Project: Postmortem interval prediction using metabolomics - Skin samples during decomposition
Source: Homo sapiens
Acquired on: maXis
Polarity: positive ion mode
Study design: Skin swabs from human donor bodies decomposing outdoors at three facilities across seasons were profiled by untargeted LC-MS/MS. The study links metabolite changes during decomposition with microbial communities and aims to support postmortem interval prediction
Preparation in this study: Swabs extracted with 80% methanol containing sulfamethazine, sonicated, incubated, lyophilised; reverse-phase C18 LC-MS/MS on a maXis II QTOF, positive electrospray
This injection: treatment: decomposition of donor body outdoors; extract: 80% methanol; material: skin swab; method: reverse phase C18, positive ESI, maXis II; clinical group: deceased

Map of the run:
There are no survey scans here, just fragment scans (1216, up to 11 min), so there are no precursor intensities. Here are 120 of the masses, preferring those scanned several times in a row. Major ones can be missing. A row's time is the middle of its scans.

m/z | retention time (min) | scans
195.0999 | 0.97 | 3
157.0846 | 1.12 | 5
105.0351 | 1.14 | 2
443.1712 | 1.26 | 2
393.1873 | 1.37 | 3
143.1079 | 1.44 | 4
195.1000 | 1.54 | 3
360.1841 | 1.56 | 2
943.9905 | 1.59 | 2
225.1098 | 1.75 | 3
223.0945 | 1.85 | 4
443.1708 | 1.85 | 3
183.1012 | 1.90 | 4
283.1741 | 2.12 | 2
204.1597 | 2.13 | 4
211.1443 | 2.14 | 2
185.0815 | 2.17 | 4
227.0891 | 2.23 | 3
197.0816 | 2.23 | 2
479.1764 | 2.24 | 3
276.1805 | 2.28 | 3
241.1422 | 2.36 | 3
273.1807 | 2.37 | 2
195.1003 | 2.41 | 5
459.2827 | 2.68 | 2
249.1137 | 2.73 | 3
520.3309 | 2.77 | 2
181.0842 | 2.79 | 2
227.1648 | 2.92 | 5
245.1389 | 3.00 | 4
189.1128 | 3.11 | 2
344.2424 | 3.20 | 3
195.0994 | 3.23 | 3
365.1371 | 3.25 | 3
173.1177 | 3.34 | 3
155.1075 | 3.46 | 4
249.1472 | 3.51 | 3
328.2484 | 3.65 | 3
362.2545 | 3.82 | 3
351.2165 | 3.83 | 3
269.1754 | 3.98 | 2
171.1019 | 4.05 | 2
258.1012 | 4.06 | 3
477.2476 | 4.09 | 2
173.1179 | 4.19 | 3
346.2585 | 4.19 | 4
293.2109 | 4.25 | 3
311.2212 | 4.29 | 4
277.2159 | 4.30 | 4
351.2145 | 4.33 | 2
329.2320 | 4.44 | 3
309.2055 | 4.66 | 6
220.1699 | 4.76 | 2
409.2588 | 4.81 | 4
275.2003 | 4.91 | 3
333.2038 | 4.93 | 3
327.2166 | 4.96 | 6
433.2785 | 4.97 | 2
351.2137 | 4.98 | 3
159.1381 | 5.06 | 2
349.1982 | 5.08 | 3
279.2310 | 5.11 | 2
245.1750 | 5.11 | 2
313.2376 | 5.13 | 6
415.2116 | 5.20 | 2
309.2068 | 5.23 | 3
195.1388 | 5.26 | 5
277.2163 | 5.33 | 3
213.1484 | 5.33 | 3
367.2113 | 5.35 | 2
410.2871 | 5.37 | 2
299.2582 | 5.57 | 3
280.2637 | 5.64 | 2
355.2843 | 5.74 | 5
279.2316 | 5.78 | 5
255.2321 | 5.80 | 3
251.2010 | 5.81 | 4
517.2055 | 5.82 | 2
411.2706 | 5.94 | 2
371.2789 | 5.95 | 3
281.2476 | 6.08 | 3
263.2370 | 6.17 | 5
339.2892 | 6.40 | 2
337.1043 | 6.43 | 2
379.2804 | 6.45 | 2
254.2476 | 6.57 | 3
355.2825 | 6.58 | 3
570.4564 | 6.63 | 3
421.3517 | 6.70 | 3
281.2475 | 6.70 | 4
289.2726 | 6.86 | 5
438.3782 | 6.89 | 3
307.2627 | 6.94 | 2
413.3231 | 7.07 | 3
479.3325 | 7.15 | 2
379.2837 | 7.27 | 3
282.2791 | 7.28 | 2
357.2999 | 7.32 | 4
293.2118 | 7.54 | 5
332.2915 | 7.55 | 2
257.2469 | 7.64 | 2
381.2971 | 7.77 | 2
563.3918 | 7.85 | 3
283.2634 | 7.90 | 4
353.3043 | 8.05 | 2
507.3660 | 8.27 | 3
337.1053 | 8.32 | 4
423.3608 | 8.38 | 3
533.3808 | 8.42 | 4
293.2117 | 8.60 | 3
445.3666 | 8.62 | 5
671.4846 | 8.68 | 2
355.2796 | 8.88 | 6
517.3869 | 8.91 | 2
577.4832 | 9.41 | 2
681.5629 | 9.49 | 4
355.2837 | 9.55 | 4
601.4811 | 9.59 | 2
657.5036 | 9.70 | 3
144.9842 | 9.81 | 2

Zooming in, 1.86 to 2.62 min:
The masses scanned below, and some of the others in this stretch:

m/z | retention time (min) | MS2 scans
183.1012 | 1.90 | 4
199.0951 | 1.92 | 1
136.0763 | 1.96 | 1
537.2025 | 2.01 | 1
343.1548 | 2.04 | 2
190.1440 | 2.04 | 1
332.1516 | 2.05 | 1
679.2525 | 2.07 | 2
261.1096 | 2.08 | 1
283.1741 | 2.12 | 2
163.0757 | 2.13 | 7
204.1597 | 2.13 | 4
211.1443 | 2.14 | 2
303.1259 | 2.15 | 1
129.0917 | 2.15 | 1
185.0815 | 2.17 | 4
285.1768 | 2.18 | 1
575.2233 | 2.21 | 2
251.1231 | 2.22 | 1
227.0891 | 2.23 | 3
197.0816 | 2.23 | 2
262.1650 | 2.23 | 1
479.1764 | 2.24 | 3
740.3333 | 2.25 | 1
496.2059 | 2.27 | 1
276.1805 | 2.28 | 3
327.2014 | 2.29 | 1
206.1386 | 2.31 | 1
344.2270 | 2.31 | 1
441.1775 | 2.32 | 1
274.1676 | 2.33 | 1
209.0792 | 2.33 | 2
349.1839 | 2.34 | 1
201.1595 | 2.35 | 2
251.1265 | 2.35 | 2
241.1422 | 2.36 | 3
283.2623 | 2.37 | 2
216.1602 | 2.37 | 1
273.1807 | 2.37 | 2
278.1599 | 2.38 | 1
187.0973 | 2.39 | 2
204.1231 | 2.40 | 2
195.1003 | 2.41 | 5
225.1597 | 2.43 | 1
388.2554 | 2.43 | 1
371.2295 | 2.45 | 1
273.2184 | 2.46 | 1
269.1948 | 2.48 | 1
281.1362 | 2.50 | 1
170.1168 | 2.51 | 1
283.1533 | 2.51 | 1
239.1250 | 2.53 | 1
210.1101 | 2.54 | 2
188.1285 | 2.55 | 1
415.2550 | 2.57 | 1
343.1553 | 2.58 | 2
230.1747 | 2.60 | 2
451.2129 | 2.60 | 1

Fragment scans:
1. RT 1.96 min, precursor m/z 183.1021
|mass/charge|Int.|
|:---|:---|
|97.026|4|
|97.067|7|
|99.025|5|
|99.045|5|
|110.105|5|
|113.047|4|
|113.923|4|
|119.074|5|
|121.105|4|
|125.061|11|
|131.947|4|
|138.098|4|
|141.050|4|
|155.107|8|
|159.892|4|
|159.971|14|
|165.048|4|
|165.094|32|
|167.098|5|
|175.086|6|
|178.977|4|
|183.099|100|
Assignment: Best ion formula, uncertain: C10H15O3+.

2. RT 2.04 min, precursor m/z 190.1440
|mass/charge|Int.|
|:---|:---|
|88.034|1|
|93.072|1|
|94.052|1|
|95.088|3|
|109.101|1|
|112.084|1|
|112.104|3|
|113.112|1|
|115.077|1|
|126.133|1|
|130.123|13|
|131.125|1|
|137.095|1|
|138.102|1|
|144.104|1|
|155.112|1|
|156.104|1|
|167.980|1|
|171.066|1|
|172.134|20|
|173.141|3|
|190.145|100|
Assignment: Ion C9H20NO3+, likely [M+H]+ of C9H19NO3; structure open. This scan alone may not settle the call.
Fragment ions:
  190.145 C9H20NO3+ (precursor)
  172.134 C9H18NO2+ loss of H2O
  137.095 C9H13O+ loss of 2 H2O + NH3
  130.123 C7H16NO+ loss of C2H4O2
Chance of each structure for C9H19NO3 [M+H]+:
  CCCCCC(O)C(N)CC(=O)O (in silico), p=11%
  none of these, p=89%

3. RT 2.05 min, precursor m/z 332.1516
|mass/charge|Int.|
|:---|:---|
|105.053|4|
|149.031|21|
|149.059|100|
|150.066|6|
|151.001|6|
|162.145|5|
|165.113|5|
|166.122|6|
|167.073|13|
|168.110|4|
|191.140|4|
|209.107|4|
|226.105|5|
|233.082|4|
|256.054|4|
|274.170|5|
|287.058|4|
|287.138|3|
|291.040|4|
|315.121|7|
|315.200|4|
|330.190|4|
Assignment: The ion is C18H22NO5+. This scan alone may not settle the call.
Fragment ions:
  315.121 C18H19O5+ loss of NH3
  166.122 C10H16NO+
  149.059 C9H9O2+

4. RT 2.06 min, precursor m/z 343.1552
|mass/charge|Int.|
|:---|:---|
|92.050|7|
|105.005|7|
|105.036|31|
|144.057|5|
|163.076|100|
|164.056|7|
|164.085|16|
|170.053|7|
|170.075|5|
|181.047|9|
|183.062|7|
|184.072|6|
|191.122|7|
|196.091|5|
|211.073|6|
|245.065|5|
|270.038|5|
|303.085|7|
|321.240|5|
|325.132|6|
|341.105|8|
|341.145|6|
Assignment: Tentatively Di(propylene glycol) dibenzoate, CC(COCC(C)OC(=O)c1ccccc1)OC(=O)c1ccccc1 (C20H22O5, [M+H]+). Class: Benzene and substituted derivatives.
Fragment ions:
  211.073 C14H11O2+
  163.076 C10H11O2+
Chance of each structure for C20H22O5 [M+H]+:
  Di(propylene glycol) dibenzoate, CC(COCC(C)OC(=O)c1ccccc1)OC(=O)c1ccccc1, p=60%
  2-(2-benzoyloxypropoxy)propyl benzoate, CC(COC(=O)c1ccccc1)OCC(C)OC(=O)c1ccccc1, p=8%
  3-(3-benzoyloxypropoxy)propyl benzoate, O=C(OCCCOCCCOC(=O)c1ccccc1)c1ccccc1, p=5%
  none of these, p=27%

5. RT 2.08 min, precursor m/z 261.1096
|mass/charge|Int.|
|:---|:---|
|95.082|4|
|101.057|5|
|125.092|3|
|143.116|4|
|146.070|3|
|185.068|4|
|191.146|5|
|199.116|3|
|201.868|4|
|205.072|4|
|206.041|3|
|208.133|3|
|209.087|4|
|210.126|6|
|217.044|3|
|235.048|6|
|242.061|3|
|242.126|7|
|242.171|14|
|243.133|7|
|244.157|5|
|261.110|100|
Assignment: Best ion formula, uncertain: C13H18NaO4+. Another ion of the same compound would help confirm this.

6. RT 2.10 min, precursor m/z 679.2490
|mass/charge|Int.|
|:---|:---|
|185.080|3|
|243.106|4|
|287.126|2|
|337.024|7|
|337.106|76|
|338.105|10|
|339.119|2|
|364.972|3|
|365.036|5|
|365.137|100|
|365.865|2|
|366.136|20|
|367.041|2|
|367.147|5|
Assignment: Best ion formula, uncertain: C35H35N8O5S+. This scan alone may not settle the call.
Chance of each structure for C35H34N8O5S [M+H]+:
  [C-]#[N+]C(=Cc1cc2c(s1)-c1ccc(N(C)CCOC(=O)NCc3ccc(COc4nc(N)nc5nc[nH]c45)cc3)cc1C2(C)C)C(=O)OC, p=21%
  COC(=O)C(C#N)=Cc1cc2c(s1)-c1ccc(N(C)CCOC(=O)NCc3ccc(COc4nc(N)nc5nc[nH]c45)cc3)cc1C2(C)C, p=6%
  none of these, p=73%

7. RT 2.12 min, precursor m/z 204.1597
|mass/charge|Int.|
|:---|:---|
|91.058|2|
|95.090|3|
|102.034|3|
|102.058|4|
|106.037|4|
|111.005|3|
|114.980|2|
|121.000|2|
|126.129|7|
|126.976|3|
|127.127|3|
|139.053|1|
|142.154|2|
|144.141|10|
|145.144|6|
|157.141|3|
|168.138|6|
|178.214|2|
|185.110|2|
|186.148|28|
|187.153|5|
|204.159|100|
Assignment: Ion C10H22NO3+, likely [M+H]+ of C10H21NO3; structure open. This scan alone may not settle the call.
Fragment ions:
  204.159 C10H22NO3+ (precursor)
  186.148 C10H20NO2+ loss of H2O
  168.138 C10H18NO+ loss of 2 H2O
  126.129 C8H16N+ loss of C2H6O3

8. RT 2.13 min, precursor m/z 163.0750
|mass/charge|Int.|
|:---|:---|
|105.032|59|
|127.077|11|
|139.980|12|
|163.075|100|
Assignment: The ion is C10H11O2+.
Fragment ions:
  163.075 C10H11O2+ (precursor)
  105.032 C7H5O+ loss of C3H6O
Chance of each structure:
  Benzoylacetone, CC(=O)CC(=O)c1ccccc1 as [M+H]+, p=21%
  Allyl benzoate, C=CCOC(=O)c1ccccc1 as [M+H]+, p=20%
  3-hydroxypropyl benzoate, O=C(OCCCO)c1ccccc1 as [M+H-H2O]+, p=5%
  none of these, p=54%

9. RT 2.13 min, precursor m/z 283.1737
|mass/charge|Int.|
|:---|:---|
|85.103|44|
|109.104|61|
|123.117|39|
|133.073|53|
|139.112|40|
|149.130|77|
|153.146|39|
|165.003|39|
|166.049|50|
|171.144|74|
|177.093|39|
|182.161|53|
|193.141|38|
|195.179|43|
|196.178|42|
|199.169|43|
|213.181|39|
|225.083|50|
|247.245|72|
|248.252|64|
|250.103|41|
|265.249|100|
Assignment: The ion is C12H27O7+. This scan alone may not settle the call. Some main peaks are unassigned, so the spectrum may be mixed.

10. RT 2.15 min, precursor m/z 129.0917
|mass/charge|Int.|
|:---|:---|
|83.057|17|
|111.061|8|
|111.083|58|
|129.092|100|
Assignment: Best ion formula, uncertain: C7H13O2+. This scan alone may not settle the call.

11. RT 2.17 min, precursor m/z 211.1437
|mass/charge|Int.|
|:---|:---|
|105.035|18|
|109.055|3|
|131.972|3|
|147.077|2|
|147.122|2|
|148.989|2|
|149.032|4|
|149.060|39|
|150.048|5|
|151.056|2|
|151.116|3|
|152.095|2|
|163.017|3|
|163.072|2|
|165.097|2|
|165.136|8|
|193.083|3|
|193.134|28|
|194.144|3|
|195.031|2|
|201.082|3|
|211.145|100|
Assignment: The ion is C11H19N2O2+. This scan alone may not settle the call.

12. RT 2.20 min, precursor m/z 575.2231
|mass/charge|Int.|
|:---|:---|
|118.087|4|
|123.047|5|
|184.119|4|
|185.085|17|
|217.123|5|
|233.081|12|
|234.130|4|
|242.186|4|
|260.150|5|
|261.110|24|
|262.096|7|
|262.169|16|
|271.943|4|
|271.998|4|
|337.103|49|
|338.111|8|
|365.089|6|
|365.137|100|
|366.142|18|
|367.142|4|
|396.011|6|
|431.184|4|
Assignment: Ion C31H36NaO9+, likely [M+Na]+ of C31H36O9; structure open. This scan alone may not settle the call.
Fragment ions:
  365.089 C17H17O9+
  337.103 C18H18NaO5+
  217.123 C14H17O2+

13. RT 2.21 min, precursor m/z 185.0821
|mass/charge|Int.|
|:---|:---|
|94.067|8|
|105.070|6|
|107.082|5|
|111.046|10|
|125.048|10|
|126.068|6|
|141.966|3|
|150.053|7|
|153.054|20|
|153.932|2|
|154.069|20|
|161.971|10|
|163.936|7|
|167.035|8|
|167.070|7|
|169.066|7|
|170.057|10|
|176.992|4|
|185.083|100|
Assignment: The ion is C9H13O4+. This scan alone may not settle the call.

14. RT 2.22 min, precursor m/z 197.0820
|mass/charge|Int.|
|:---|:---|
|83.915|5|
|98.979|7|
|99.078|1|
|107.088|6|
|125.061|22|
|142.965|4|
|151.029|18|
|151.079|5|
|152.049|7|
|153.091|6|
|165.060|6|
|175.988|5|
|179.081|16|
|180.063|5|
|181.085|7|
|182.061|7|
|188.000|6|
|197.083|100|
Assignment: Best ion formula, uncertain: C10H13O4+. This scan alone may not settle the call.

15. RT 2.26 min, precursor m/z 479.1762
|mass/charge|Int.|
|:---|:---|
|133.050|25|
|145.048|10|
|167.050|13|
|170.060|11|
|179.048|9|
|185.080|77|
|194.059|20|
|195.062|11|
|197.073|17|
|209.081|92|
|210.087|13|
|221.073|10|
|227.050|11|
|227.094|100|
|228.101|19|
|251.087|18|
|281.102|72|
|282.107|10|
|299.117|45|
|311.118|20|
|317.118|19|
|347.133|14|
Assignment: [M+H]+ of C20H30O13; probably Kelampayoside A, COc1cc(OC2OC(COC3OCC(O)(CO)C3O)C(O)C(O)C2O)cc(OC)c1OC or a near isomer. Class: Organooxygen compounds.
Fragment ions:
  347.133 C15H23O9+
  281.102 C14H17O6+
  227.094 C11H15O5+
  209.081 C11H13O4+
  185.080 C9H13O4+
  179.048 C13H7O+
  167.050 C12H7O+
  133.050 C5H9O4+
Chance of each structure for C20H30O13 [M+H]+:
  Kelampayoside A, COc1cc(OC2OC(COC3OCC(O)(CO)C3O)C(O)C(O)C2O)cc(OC)c1OC, p=23%
  COc1cc(OC2OC(COC3OCC(O)C(O)C3O)C(O)C(O)C2O)cc(OC)c1OC, p=3%
  none of these, p=74%

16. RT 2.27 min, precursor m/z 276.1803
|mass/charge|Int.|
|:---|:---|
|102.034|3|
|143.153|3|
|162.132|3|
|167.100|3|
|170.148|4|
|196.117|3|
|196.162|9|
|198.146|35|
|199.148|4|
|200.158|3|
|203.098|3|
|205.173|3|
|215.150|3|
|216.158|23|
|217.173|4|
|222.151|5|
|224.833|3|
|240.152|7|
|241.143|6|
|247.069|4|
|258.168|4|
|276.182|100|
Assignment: The ion is C13H26NO5+. This scan alone may not settle the call.

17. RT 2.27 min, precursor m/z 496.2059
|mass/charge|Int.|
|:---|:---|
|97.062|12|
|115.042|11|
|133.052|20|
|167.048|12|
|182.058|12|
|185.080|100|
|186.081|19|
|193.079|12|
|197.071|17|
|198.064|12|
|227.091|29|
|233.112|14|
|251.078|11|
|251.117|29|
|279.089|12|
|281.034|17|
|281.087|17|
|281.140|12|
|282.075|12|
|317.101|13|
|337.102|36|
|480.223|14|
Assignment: The ion is C20H34NO13+. This scan alone may not settle the call.
Fragment ions:
  317.101 C17H17O6+
  281.140 C15H21O5+
  281.087 C10H17O9+
  251.078 C9H15O8+
  227.091 C11H15O5+
  185.080 C9H13O4+
  182.058 C12H8NO+
  167.048 C12H7O+

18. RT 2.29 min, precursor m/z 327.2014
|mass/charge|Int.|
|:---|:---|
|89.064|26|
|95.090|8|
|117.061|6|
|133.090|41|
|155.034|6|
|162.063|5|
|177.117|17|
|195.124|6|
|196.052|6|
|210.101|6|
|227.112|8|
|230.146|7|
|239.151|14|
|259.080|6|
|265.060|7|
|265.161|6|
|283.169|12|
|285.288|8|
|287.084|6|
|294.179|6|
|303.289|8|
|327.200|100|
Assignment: Best ion formula, uncertain: C14H31O8+.

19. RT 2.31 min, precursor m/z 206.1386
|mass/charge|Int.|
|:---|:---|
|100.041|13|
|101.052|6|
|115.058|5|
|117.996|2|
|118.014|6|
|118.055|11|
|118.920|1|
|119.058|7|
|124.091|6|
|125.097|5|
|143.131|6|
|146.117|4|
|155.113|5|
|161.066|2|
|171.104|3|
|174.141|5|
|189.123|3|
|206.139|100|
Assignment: The ion is C9H20NO4+. This scan alone may not settle the call.

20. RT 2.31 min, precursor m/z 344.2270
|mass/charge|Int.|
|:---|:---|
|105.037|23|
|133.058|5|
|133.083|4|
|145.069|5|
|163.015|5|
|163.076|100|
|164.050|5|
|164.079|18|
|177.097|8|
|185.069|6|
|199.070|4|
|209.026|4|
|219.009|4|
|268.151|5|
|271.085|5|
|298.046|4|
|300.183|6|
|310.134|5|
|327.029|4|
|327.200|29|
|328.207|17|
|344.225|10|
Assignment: [M+NH4]+ of C14H30O8, probably heptaethylene glycol, OCCOCCOCCOCCOCCOCCOCCO. Class: Organooxygen compounds. This scan alone may not settle the call.
Fragment ions:
  344.225 C14H34NO8+ (precursor)
  327.200 C14H31O8+ loss of NH3
  163.076 C10H11O2+
Chance of each structure for C14H30O8 [M+NH4]+:
  heptaethylene glycol, OCCOCCOCCOCCOCCOCCOCCO, p=86%
  none of these, p=14%

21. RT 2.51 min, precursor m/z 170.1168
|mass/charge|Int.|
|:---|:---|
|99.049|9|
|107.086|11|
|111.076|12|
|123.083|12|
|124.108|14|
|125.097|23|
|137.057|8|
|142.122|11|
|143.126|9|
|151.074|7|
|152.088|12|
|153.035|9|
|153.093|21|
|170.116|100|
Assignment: The ion is C9H16NO2+.

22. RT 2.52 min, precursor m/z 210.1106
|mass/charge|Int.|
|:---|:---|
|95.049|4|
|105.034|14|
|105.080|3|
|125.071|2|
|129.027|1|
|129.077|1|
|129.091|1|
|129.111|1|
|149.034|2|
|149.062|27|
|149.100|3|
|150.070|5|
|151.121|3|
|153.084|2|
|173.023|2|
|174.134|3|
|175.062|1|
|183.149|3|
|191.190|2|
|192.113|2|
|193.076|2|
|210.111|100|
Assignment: Best ion formula, uncertain: C11H16NO3+. This scan alone may not settle the call.

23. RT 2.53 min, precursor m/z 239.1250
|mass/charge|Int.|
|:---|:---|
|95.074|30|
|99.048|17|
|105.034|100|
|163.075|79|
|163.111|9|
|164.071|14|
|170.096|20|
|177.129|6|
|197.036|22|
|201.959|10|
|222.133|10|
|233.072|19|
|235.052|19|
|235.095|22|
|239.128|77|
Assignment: The ion is C13H19O4+. This scan alone may not settle the call.

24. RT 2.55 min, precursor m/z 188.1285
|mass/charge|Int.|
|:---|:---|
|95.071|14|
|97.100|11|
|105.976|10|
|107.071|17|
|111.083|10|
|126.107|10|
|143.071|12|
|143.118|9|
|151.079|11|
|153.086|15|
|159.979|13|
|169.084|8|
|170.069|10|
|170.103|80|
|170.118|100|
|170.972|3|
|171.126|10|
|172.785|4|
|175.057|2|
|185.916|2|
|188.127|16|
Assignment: Ion C9H18NO3+, likely [M+H]+ of C9H17NO3; structure open.

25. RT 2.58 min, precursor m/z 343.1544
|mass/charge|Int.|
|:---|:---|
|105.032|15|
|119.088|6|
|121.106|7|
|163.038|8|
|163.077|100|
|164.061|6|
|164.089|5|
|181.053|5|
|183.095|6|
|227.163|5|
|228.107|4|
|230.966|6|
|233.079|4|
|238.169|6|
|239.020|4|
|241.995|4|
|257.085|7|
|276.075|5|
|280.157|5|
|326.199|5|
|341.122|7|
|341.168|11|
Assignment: Best ion formula, uncertain: C20H23O5+. Some main peaks are unassigned, so the spectrum may be mixed.

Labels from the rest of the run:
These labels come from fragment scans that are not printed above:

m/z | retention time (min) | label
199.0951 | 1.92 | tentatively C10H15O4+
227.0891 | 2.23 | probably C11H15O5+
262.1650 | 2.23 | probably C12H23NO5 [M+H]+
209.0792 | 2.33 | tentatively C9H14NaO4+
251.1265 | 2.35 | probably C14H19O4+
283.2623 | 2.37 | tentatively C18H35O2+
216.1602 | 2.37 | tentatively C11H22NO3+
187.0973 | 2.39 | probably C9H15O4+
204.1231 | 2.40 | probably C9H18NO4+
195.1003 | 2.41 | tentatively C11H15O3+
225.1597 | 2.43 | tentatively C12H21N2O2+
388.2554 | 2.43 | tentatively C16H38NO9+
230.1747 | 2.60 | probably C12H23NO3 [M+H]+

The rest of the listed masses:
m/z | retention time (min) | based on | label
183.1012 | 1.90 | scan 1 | tentatively C10H15O3+
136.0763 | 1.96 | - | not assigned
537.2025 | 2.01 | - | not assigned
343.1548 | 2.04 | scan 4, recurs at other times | tentatively Di(propylene glycol) dibenzoate, C20H22O5 [M+H]+, usually a lab contaminant (perhaps background, or a peak's tail)
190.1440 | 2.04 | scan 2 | probably C9H19NO3 [M+H]+
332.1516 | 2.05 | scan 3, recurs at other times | probably C18H22NO5+ (perhaps background, or a peak's tail)
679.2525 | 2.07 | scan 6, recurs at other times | tentatively C35H35N8O5S+ (perhaps background, or a peak's tail)
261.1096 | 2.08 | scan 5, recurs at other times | tentatively C13H18NaO4+ (perhaps background, or a peak's tail)
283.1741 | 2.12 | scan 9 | probably C12H27O7+ (the spectrum may be mixed), in a PEG-type series, so probably a contaminant
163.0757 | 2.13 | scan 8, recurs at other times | C10H11O2+ (perhaps background, or a peak's tail)
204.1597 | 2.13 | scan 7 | probably C10H21NO3 [M+H]+
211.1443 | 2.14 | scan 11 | probably C11H19N2O2+
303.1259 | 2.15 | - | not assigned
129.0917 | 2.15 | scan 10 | tentatively C7H13O2+
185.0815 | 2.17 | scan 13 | probably C9H13O4+
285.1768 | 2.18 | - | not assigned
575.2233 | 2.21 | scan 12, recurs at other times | probably C31H36O9 [M+Na]+ (perhaps background, or a peak's tail)
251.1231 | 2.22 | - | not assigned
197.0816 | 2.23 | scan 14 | tentatively C10H13O4+
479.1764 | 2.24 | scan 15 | likely Kelampayoside A or an isomer, C20H30O13 [M+H]+
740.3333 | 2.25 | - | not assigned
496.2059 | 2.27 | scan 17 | probably C20H34NO13+
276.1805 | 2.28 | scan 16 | probably C13H26NO5+
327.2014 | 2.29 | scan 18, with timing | probably [M+H]+ of the molecule that gives 344.2270 (likely heptaethylene glycol), usually a lab contaminant
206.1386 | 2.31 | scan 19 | probably C9H20NO4+
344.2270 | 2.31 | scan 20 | likely heptaethylene glycol, C14H30O8 [M+NH4]+, usually a lab contaminant
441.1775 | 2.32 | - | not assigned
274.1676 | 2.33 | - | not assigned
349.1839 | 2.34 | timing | probably [M+Na]+ of the molecule that gives 344.2270 (likely heptaethylene glycol), usually a lab contaminant
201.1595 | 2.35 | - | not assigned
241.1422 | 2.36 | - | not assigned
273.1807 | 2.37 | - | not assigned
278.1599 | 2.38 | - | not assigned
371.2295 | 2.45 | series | likely an ethoxylated polymer, in a series 44.026 Da apart in neutral mass
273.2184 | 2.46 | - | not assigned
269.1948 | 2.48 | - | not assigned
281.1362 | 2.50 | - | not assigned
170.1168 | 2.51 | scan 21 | probably C9H16NO2+
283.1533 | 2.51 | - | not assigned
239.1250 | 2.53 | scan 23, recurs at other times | probably C13H19O4+ (perhaps background, or a peak's tail)
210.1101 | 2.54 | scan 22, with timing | tentatively C11H16NO3+, though it may just be [M+Na]+ of the molecule that gives 188.1285 (C9H17NO3)
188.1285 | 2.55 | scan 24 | probably C9H17NO3 [M+H]+
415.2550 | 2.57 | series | likely an ethoxylated polymer, in a series 44.026 Da apart in neutral mass
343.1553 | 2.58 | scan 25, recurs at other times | tentatively C20H23O5+ (the spectrum may be mixed) (perhaps background, or a peak's tail)
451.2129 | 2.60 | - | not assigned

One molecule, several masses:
- At 2.31 min, 3 masses probably come from one molecule, likely heptaethylene glycol (C14H30O8), usually a lab contaminant: 344.2270 [M+NH4]+, 327.2014 [M+H]+ and 349.1839 [M+Na]+.